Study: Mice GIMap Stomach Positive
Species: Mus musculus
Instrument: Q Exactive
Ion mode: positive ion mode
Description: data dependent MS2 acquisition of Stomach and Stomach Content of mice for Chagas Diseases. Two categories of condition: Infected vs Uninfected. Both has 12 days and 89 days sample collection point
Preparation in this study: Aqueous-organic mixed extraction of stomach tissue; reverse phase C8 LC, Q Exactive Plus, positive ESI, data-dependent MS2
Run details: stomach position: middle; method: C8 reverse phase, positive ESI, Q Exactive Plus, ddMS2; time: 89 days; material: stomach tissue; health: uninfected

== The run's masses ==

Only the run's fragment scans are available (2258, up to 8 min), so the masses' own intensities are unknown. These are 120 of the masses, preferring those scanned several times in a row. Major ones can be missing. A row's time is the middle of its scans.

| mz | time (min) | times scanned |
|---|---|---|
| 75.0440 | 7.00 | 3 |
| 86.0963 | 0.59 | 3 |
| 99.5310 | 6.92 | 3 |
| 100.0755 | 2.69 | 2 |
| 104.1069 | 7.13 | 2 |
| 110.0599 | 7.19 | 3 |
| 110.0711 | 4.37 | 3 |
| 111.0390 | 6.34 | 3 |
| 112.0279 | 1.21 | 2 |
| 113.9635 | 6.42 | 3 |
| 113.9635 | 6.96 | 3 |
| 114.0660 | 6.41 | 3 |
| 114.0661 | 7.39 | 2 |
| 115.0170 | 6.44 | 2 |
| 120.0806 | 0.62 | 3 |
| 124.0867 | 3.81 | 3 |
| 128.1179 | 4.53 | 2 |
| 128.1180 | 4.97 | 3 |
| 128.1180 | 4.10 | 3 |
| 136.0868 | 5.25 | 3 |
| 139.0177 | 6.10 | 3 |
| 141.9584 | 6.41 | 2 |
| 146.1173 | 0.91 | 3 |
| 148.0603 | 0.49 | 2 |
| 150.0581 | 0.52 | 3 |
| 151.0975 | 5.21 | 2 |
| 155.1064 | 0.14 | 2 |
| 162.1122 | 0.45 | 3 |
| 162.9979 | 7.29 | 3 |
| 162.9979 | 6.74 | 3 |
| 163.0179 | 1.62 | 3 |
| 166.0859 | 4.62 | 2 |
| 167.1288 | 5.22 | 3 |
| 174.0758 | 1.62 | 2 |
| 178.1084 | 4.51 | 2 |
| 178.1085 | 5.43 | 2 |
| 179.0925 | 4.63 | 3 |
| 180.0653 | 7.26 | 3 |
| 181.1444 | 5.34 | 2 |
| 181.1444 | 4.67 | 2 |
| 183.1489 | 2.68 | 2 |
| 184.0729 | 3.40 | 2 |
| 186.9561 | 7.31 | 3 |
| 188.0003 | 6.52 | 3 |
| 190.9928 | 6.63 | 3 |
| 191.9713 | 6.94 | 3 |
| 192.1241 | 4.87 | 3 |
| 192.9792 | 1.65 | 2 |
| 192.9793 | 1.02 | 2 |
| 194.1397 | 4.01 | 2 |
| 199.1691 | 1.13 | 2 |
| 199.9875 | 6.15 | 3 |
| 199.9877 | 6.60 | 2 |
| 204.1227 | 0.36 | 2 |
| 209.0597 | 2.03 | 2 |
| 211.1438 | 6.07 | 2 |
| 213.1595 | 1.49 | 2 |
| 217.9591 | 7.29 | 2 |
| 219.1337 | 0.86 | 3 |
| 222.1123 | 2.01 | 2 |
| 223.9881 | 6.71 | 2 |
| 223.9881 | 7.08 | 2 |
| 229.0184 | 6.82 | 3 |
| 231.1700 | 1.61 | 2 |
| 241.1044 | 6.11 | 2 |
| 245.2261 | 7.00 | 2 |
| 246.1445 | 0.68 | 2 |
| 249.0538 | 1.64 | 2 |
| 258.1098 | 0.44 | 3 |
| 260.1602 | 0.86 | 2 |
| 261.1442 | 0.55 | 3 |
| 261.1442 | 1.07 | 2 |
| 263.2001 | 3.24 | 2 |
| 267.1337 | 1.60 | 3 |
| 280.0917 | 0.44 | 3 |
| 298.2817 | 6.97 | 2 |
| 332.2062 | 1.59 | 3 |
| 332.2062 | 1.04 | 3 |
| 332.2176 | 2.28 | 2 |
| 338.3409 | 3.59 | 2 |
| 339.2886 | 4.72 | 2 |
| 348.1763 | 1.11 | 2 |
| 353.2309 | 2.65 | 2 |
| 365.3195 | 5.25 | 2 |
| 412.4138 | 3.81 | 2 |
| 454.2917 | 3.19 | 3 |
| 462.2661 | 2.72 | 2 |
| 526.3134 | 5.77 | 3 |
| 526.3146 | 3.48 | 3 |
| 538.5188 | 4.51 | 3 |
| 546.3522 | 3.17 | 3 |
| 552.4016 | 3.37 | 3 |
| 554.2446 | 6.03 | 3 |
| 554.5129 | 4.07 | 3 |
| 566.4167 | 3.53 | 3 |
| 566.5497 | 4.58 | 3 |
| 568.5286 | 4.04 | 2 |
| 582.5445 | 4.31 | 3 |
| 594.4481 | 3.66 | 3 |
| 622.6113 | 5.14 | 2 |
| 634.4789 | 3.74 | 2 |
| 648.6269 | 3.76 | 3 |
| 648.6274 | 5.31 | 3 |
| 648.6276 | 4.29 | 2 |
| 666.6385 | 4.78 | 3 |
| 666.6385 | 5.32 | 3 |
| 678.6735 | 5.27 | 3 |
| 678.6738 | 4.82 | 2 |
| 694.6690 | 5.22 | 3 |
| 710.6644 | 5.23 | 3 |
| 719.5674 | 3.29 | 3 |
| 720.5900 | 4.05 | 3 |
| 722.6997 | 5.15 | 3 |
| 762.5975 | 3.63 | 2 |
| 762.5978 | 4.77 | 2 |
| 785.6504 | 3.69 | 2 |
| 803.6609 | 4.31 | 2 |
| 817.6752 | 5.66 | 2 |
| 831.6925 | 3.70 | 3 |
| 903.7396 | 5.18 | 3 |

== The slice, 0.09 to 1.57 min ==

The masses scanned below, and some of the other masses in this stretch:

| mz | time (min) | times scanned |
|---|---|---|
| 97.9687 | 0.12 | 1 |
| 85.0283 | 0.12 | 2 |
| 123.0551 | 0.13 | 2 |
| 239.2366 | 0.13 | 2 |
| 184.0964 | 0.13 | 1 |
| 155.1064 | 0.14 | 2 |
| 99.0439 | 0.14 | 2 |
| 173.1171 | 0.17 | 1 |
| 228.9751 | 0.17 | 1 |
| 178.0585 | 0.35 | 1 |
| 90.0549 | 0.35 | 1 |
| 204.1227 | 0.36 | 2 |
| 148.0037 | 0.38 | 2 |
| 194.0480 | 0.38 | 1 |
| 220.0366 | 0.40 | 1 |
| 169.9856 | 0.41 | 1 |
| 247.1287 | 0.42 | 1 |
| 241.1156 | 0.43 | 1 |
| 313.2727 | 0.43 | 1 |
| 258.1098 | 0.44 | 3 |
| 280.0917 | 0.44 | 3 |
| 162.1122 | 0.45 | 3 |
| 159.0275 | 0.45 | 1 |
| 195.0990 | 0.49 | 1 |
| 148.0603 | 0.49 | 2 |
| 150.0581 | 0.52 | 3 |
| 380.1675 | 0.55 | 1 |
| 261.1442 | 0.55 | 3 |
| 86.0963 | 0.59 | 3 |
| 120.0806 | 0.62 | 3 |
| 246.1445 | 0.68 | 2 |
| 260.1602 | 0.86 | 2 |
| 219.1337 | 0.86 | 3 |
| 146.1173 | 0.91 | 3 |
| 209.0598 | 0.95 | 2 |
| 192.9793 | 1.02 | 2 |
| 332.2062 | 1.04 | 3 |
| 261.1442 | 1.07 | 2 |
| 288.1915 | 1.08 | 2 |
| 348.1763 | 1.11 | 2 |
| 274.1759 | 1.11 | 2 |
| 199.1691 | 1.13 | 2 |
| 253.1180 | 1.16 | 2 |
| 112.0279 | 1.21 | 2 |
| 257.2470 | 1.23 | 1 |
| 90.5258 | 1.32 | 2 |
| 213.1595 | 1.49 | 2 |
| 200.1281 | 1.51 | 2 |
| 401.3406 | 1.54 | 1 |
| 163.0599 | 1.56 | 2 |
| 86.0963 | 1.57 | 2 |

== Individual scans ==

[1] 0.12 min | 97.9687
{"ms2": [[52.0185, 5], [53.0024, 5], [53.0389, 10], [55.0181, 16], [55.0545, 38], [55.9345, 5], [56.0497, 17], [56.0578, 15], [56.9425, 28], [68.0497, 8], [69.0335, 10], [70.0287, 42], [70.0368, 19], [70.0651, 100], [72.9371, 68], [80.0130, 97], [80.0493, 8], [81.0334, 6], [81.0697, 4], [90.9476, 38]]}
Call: No confident formula. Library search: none.

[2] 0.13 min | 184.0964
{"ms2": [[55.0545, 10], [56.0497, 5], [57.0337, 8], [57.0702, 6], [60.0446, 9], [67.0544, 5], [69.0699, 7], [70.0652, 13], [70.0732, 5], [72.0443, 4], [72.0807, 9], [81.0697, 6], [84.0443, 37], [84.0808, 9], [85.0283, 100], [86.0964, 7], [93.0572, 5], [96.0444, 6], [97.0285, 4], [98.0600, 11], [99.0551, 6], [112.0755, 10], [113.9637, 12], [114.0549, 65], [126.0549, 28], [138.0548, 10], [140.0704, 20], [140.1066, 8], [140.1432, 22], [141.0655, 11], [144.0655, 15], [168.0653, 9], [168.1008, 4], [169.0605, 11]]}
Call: Best ion formula, uncertain: C9H14NO3+. (p = 0.75).
Fragment ions: 55.0545 C4H7+ (loss of C5H7NO3); 56.0497 C3H6N+ (loss of C6H8O3); 57.0337 C3H5O+ (loss of C6H9NO2); 57.0702 C4H9+ (loss of C5H5NO3); 60.0446 C2H6NO+ (loss of C7H8O2); 67.0544 C5H7+ (loss of C4H7NO3); 69.0699 C5H9+ (loss of C4H5NO3); 70.0652 C4H8N+ (loss of C5H6O3); 72.0443 C3H6NO+ (loss of C6H8O2); 72.0807 C4H10N+ (loss of C5H4O3); 81.0697 C6H9+ (loss of C3H5NO3); 84.0443 C4H6NO+ (loss of C5H8O2); 84.0808 C5H10N+ (loss of C4H4O3); 85.0283 C4H5O2+ (loss of C5H9NO); 86.0964 C5H12N+ (loss of C4H2O3); 96.0444 C5H6NO+ (loss of C4H8O2); 97.0285 C5H5O2+ (loss of C4H9NO); 98.0600 C5H8NO+ (loss of C4H6O2); 112.0755 C6H10NO+ (loss of C3H4O2); 114.0549 C5H8NO2+ (loss of C4H6O); 126.0549 C6H8NO2+ (loss of C3H6O); 138.0548 C7H8NO2+ (loss of C2H6O); 140.0704 C7H10NO2+ (loss of C2H4O); 140.1066 C8H14NO+ (loss of CO2); 144.0655 C6H10NO3+ (loss of C3H4); 168.0653 C8H10NO3+ (loss of CH4)

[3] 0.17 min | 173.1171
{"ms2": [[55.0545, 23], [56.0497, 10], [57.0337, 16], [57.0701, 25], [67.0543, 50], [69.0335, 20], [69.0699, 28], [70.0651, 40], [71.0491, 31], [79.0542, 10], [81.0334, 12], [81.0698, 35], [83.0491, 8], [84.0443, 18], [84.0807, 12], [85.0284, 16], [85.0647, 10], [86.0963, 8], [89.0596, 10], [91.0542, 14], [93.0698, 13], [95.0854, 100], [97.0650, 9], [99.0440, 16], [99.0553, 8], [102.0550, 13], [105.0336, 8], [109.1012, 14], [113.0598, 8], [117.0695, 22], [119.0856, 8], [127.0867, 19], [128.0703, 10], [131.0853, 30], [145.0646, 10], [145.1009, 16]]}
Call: Neutral losses: CH2O2 + H2O to 109.1012. Small ions: 128.0703 C6H10NO2+, 127.0867 C6H11N2O+, 113.0598 C6H9O2+, 109.1012 C8H13+, 102.0550 C4H8NO2+, 99.0553 C4H7N2O+, 99.0440 C5H7O2+, 97.0650 C6H9O+, 95.0854 C7H11+, 89.0596 C4H9O2+, 85.0647 C5H9O+, 85.0284 C4H5O2+, 83.0491 C5H7O+, 81.0698 C6H9+, 71.0491 C4H7O+, 69.0699 C5H9+, 69.0335 C4H5O+, 67.0543 C5H7+, 57.0701 C4H9+, 57.0337 C3H5O+, 55.0545 C4H7+. No confident formula. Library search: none.

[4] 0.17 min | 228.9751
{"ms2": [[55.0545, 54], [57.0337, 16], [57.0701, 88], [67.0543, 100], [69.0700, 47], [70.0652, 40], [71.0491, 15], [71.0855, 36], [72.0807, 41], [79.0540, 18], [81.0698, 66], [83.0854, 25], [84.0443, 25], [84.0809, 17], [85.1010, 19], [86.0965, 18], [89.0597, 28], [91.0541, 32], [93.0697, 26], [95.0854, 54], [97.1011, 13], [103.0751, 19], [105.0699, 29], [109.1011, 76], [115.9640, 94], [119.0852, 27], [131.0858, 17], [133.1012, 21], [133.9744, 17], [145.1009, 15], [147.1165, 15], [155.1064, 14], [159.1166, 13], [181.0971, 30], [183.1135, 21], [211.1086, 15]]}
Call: No confident formula. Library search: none.

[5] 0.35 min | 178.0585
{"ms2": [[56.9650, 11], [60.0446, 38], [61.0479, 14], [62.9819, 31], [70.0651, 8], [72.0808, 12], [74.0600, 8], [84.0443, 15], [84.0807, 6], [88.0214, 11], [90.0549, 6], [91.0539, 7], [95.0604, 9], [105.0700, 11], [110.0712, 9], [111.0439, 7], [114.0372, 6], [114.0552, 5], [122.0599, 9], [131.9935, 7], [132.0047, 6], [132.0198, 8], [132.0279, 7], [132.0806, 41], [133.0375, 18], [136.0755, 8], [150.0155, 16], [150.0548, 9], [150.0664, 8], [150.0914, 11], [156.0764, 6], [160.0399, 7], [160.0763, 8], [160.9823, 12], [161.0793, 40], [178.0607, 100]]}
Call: Neutral losses: CH3NO to 133.0375. Small ions: 114.0552 C5H8NO2+, 111.0439 C6H7O2+, 110.0712 C5H8N3+, 95.0604 C5H7N2+, 84.0443 C4H6NO+, 74.0600 C3H8NO+, 70.0651 C4H8N+, 60.0446 C2H6NO+. No confident formula. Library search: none.

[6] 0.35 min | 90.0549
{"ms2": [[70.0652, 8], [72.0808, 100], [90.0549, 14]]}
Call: The ion is C3H8NO2+. Much of the strong signal is not assigned to this ion.

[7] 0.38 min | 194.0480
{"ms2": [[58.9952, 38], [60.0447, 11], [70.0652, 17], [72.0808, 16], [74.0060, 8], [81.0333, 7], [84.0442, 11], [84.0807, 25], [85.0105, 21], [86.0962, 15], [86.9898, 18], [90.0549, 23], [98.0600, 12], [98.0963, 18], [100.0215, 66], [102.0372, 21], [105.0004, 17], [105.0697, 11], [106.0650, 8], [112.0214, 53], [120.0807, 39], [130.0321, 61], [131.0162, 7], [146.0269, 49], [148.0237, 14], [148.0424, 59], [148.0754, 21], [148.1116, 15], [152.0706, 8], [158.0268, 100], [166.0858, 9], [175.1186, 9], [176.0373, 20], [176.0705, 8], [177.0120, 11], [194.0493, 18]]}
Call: Ion C6H12NO4S+, likely [M+H]+ of C6H11NO4S; structure open. (p = 0.90). Class: Carboxylic acids and derivatives.
Chance of each structure for C6H11NO4S [M+H]+: 0.15 2-(1,2-dihydroxyethyl)-1,3-thiazolidine-4-carboxylic acid, O=C(O)C1CSC(C(O)CO)N1; 0.85 something else
Fragment ions: 58.9952 C2H3S+ (loss of C4H9NO4); 60.0447 C2H6NO+ (loss of C4H6O3S); 70.0652 C4H8N+ (loss of C2H4O4S); 72.0808 C4H10N+ (loss of C2H2O4S); 74.0060 C2H4NS+ (loss of C4H8O4); 81.0333 C5H5O+; 84.0442 C4H6NO+ (loss of C2H6O3S); 84.0807 C5H10N+ (loss of CH2O4S); 85.0105 C4H5S+ (loss of C2H7NO4); 86.0962 C5H12N+ (loss of CO4S); 86.9898 C3H3OS+ (loss of C3H9NO3); 90.0549 C3H8NO2+ (loss of C3H4O2S); 98.0600 C5H8NO+ (loss of CH4O3S); 98.0963 C6H12N+ (loss of O4S); 100.0215 C4H6NS+ (loss of C2H6O4); 102.0372 C4H8NS+ (loss of C2H4O4); 105.0004 C3H5O2S+ (loss of C3H7NO2); 112.0214 C5H6NS+; 130.0321 C5H8NOS+ (loss of CH2O2 + H2O); 131.0162 C5H7O2S+ (loss of CH5NO2); 146.0269 C5H8NO2S+ (loss of CH4O2); 148.0424 C5H10NO2S+ (loss of CH2O2); 158.0268 C6H8NO2S+ (loss of 2 H2O); 176.0373 C6H10NO3S+ (loss of H2O); 194.0493 C6H12NO4S+ precursor

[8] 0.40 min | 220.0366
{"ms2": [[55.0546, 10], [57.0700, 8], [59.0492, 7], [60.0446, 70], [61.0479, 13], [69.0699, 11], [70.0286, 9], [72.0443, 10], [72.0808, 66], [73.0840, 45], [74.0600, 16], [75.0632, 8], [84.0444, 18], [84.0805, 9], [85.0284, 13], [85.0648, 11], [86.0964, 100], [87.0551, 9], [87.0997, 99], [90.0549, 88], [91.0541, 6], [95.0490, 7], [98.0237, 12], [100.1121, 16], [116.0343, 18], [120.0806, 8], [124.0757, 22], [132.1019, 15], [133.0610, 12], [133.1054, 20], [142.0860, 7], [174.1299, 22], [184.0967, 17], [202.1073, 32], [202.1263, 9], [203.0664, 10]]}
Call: Ion C9H11KNO3+, likely [M+K]+ of C9H11NO3; structure open.

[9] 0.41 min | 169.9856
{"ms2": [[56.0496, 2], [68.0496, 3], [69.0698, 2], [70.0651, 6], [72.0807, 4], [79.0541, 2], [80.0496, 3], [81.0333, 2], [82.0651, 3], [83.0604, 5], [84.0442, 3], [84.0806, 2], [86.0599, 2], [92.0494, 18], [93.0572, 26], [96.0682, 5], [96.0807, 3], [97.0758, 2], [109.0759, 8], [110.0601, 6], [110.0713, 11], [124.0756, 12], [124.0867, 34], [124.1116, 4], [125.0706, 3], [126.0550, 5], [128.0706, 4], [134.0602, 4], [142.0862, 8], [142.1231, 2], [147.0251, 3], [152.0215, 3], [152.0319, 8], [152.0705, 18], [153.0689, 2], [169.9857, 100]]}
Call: No confident formula. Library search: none.

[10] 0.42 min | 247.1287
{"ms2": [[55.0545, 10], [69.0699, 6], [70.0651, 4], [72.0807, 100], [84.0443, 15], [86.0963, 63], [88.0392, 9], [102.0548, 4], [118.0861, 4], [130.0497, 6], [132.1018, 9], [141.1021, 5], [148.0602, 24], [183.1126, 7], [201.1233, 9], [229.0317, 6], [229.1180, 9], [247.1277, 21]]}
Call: Likely Val-Glu, CC(C)C(N)C(=O)NC(CCC(=O)O)C(=O)O or a close isomer (C10H18N2O5, [M+H]+). (p = 0.71). Class: Carboxylic acids and derivatives.
Fragment ions: 55.0545 C4H7+ (loss of C6H12N2O5); 69.0699 C5H9+ (loss of C5H10N2O5); 70.0651 C4H8N+ (loss of C6H11NO5); 72.0807 C4H10N+ (loss of C6H9NO5); 84.0443 C4H6NO+ (loss of C6H13NO4); 86.0963 C5H12N+ (loss of C5H7NO5); 88.0392 C3H6NO2+ (loss of C7H13NO3); 102.0548 C4H8NO2+ (loss of C6H11NO3); 118.0861 C5H12NO2+ (loss of C5H7NO3); 130.0497 C5H8NO3+ (loss of C5H11NO2); 132.1018 C6H14NO2+ (loss of C4H5NO3); 141.1021 C7H13N2O+ (loss of C3H6O4); 148.0602 C5H10NO4+ (loss of C5H9NO); 183.1126 C9H15N2O2+ (loss of CH2O2 + H2O); 201.1233 C9H17N2O3+ (loss of CH2O2); 229.1180 C10H17N2O4+ (loss of H2O); 247.1277 C10H19N2O5+ precursor

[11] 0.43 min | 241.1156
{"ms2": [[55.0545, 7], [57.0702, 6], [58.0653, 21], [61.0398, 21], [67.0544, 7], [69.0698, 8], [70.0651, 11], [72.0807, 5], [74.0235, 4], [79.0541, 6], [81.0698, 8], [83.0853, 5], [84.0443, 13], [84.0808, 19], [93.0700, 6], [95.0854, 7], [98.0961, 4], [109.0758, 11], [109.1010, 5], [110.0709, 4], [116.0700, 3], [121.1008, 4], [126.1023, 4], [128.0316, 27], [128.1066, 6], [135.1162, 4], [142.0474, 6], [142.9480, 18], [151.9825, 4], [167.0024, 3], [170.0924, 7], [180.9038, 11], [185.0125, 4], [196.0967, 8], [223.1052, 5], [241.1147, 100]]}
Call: Ion C9H18N2NaO4+, likely [M+Na]+ of C9H18N2O4; structure open. (p = 0.84). Class: Carboxylic acids and derivatives.
Fragment ions: 55.0545 C4H7+ (loss of C5H11N2NaO4); 57.0702 C4H9+ (loss of C5H9N2NaO4); 58.0653 C3H8N+ (loss of C6H10NNaO4); 67.0544 C5H7+ (loss of C4H11N2NaO4); 69.0698 C5H9+ (loss of C4H9N2NaO4); 70.0651 C4H8N+ (loss of C5H10NNaO4); 72.0807 C4H10N+ (loss of C5H8NNaO4); 74.0235 C2H4NO2+ (loss of C7H14NNaO2); 79.0541 C6H7+; 81.0698 C6H9+ (loss of C3H9N2NaO4); 83.0853 C6H11+ (loss of C3H7N2NaO4); 84.0443 C4H6NO+ (loss of C5H12NNaO3); 84.0808 C5H10N+ (loss of C4H8NNaO4); 93.0700 C7H9+; 95.0854 C7H11+ (loss of C2H7N2NaO4); 98.0961 C6H12N+ (loss of C3H6NNaO4); 109.0758 C6H9N2+; 109.1010 C8H13+ (loss of CH5N2NaO4); 116.0700 C5H10NO2+ (loss of C4H8NNaO2); 121.1008 C9H13+; 128.0316 C3H7NNaO3+ (loss of C6H11NO); 128.1066 C7H14NO+ (loss of C2H4NNaO3); 142.0474 C4H9NNaO3+ (loss of C5H9NO); 223.1052 C9H16N2NaO3+ (loss of H2O); 241.1147 C9H18N2NaO4+ precursor

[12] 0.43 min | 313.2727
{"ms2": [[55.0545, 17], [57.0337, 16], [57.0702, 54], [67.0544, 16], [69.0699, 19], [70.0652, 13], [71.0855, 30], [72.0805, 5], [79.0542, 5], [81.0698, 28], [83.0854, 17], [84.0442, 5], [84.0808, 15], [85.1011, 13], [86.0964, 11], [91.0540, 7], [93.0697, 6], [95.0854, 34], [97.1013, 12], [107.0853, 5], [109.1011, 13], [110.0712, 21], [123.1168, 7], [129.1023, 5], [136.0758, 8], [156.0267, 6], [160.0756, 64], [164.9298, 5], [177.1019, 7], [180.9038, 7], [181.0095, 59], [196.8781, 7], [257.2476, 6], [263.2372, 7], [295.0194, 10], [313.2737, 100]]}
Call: Small ions: 123.1168 C9H15+, 110.0712 C5H8N3+, 109.1011 C8H13+, 107.0853 C8H11+, 97.1013 C7H13+, 95.0854 C7H11+, 93.0697 C7H9+, 91.0540 C7H7+, 86.0964 C5H12N+, 85.1011 C6H13+, 84.0808 C5H10N+, 84.0442 C4H6NO+, 83.0854 C6H11+, 81.0698 C6H9+, 79.0542 C6H7+, 72.0805 C4H10N+, 71.0855 C5H11+, 70.0652 C4H8N+, 69.0699 C5H9+, 67.0544 C5H7+, 57.0702 C4H9+, 57.0337 C3H5O+, 55.0545 C4H7+. No confident formula. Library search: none.

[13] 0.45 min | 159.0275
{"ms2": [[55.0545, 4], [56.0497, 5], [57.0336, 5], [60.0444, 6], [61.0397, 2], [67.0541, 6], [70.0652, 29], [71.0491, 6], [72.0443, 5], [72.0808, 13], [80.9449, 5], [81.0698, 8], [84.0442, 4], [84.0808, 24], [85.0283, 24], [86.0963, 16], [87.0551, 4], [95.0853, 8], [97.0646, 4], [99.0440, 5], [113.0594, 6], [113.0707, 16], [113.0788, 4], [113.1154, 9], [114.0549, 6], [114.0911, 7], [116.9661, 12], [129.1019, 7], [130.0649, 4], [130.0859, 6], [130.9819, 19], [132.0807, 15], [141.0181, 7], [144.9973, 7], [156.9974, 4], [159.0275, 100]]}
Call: Best ion formula, uncertain: C5H4N4NaO+. May be an in-source fragment.

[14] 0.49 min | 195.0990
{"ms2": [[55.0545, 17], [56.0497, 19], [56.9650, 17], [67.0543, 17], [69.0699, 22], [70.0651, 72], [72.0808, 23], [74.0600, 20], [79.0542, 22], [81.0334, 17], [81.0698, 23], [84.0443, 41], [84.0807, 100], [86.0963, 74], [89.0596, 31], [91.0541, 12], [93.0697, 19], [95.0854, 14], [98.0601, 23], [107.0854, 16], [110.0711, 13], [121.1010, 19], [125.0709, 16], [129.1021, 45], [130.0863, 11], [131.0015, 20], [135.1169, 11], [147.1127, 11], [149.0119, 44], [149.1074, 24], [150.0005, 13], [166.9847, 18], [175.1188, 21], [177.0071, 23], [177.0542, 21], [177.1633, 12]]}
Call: Small ions: 149.1074 C9H13N2+, 147.1127 C6H15N2O2+, 130.0863 C6H12NO2+, 129.1021 C6H13N2O+, 125.0709 C6H9N2O+, 110.0711 C5H8N3+, 95.0854 C7H11+, 89.0596 C4H9O2+, 86.0963 C5H12N+, 84.0807 C5H10N+, 81.0698 C6H9+, 74.0600 C3H8NO+, 72.0808 C4H10N+, 70.0651 C4H8N+, 69.0699 C5H9+, 67.0543 C5H7+, 56.0497 C3H6N+, 55.0545 C4H7+. No confident formula. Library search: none.

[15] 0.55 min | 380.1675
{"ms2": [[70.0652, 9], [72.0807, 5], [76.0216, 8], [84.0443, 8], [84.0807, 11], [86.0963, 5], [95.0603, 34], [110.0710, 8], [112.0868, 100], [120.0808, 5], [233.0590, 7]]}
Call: Small ions: 120.0808 C8H10N+, 112.0868 C5H10N3+, 110.0710 C5H8N3+, 95.0603 C5H7N2+, 84.0807 C5H10N+, 84.0443 C4H6NO+, 72.0807 C4H10N+, 70.0652 C4H8N+. No confident formula. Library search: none.

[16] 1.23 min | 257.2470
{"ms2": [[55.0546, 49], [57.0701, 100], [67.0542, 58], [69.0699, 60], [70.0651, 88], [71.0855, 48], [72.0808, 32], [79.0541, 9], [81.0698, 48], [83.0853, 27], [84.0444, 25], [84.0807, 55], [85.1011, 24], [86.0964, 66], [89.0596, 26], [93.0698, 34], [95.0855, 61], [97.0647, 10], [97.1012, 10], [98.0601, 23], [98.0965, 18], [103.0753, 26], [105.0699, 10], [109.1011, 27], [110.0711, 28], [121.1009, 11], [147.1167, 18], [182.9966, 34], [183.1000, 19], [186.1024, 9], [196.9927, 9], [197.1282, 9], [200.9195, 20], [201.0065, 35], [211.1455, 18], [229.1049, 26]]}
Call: Small ions: 103.0753 C5H11O2+, 97.1012 C7H13+, 89.0596 C4H9O2+, 85.1011 C6H13+, 83.0853 C6H11+, 71.0855 C5H11+, 69.0699 C5H9+, 57.0701 C4H9+, 55.0546 C4H7+. No confident formula. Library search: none.

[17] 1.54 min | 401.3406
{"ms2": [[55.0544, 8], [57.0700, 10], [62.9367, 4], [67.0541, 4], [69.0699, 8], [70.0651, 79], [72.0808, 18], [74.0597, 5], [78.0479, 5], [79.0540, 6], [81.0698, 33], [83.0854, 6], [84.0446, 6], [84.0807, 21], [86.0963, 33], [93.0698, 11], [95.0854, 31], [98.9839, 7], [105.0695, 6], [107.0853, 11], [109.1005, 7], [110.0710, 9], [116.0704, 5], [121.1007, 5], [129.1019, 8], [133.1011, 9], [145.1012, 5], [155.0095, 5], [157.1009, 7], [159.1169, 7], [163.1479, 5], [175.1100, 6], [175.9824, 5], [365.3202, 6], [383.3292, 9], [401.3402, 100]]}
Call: Neutral losses: H2O to 383.3292. Small ions: 163.1479 C12H19+, 159.1169 C12H15+, 157.1009 C12H13+, 145.1012 C11H13+, 133.1011 C10H13+, 129.1019 C6H13N2O+, 121.1007 C9H13+, 116.0704 C5H10NO2+, 110.0710 C5H8N3+, 109.1005 C8H13+, 107.0853 C8H11+, 105.0695 C8H9+, 95.0854 C7H11+, 93.0698 C7H9+, 86.0963 C5H12N+, 84.0807 C5H10N+, 84.0446 C4H6NO+, 83.0854 C6H11+, 81.0698 C6H9+, 79.0540 C6H7+, 74.0597 C3H8NO+, 72.0808 C4H10N+, 70.0651 C4H8N+, 69.0699 C5H9+, 67.0541 C5H7+, 57.0700 C4H9+, 55.0544 C4H7+. No confident formula. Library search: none.

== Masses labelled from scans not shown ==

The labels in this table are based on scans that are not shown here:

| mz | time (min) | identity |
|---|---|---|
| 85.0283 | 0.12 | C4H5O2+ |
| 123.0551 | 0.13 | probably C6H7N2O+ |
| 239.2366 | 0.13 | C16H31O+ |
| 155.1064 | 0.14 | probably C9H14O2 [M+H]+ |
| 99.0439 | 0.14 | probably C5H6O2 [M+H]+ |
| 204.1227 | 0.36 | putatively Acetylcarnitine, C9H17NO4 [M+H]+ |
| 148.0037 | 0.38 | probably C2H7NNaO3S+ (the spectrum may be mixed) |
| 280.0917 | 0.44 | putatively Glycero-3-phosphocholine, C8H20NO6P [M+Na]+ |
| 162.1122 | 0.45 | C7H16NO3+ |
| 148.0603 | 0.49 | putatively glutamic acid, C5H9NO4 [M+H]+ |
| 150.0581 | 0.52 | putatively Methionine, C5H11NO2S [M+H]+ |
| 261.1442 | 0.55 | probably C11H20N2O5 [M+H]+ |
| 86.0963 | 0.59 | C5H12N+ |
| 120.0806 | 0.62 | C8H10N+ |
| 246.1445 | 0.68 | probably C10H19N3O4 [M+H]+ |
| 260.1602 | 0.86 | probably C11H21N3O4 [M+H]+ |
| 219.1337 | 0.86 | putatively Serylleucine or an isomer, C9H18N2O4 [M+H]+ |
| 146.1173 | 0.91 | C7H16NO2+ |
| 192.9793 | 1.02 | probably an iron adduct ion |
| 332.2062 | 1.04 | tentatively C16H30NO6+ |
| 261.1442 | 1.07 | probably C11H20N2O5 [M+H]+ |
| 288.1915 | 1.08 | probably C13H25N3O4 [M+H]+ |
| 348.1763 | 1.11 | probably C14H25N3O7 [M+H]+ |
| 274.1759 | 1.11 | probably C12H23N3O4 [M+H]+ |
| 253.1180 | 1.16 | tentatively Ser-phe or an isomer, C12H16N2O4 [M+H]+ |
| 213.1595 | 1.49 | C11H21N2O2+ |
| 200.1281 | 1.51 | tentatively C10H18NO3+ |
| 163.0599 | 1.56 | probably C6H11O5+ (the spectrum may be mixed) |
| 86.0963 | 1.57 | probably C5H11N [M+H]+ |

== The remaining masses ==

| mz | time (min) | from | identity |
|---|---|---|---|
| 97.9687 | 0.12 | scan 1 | unknown |
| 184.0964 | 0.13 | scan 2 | tentatively C9H14NO3+ |
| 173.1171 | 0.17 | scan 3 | unknown |
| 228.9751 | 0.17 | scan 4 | unknown |
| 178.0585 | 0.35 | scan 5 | unknown |
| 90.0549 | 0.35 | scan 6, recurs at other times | probably C3H8NO2+ (the spectrum may be mixed) (perhaps background, or a peak's tail) |
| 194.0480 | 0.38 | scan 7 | probably C6H11NO4S [M+H]+ |
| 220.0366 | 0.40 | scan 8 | probably C9H11NO3 [M+K]+ |
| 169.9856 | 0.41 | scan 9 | unknown |
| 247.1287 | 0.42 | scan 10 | likely Val-Glu or an isomer, C10H18N2O5 [M+H]+ |
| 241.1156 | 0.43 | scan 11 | probably C9H18N2O4 [M+Na]+ |
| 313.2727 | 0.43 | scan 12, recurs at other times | unknown (perhaps background, or a peak's tail) |
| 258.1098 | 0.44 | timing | probably [M+H]+ of the molecule that gives 280.0917 (putatively Glycero-3-phosphocholine) |
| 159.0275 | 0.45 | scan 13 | tentatively C5H4N4NaO+ |
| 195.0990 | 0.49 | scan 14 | unknown |
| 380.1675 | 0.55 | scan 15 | unknown |
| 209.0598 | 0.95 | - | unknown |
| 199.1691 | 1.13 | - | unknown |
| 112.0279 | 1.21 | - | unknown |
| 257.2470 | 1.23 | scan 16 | unknown |
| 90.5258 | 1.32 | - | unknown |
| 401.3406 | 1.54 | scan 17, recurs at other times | unknown (perhaps background, or a peak's tail) |

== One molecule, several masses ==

- At 0.44 min, 2 masses probably come from one molecule, putatively Glycero-3-phosphocholine (C8H20NO6P): 280.0917 [M+Na]+ and 258.1098 [M+H]+.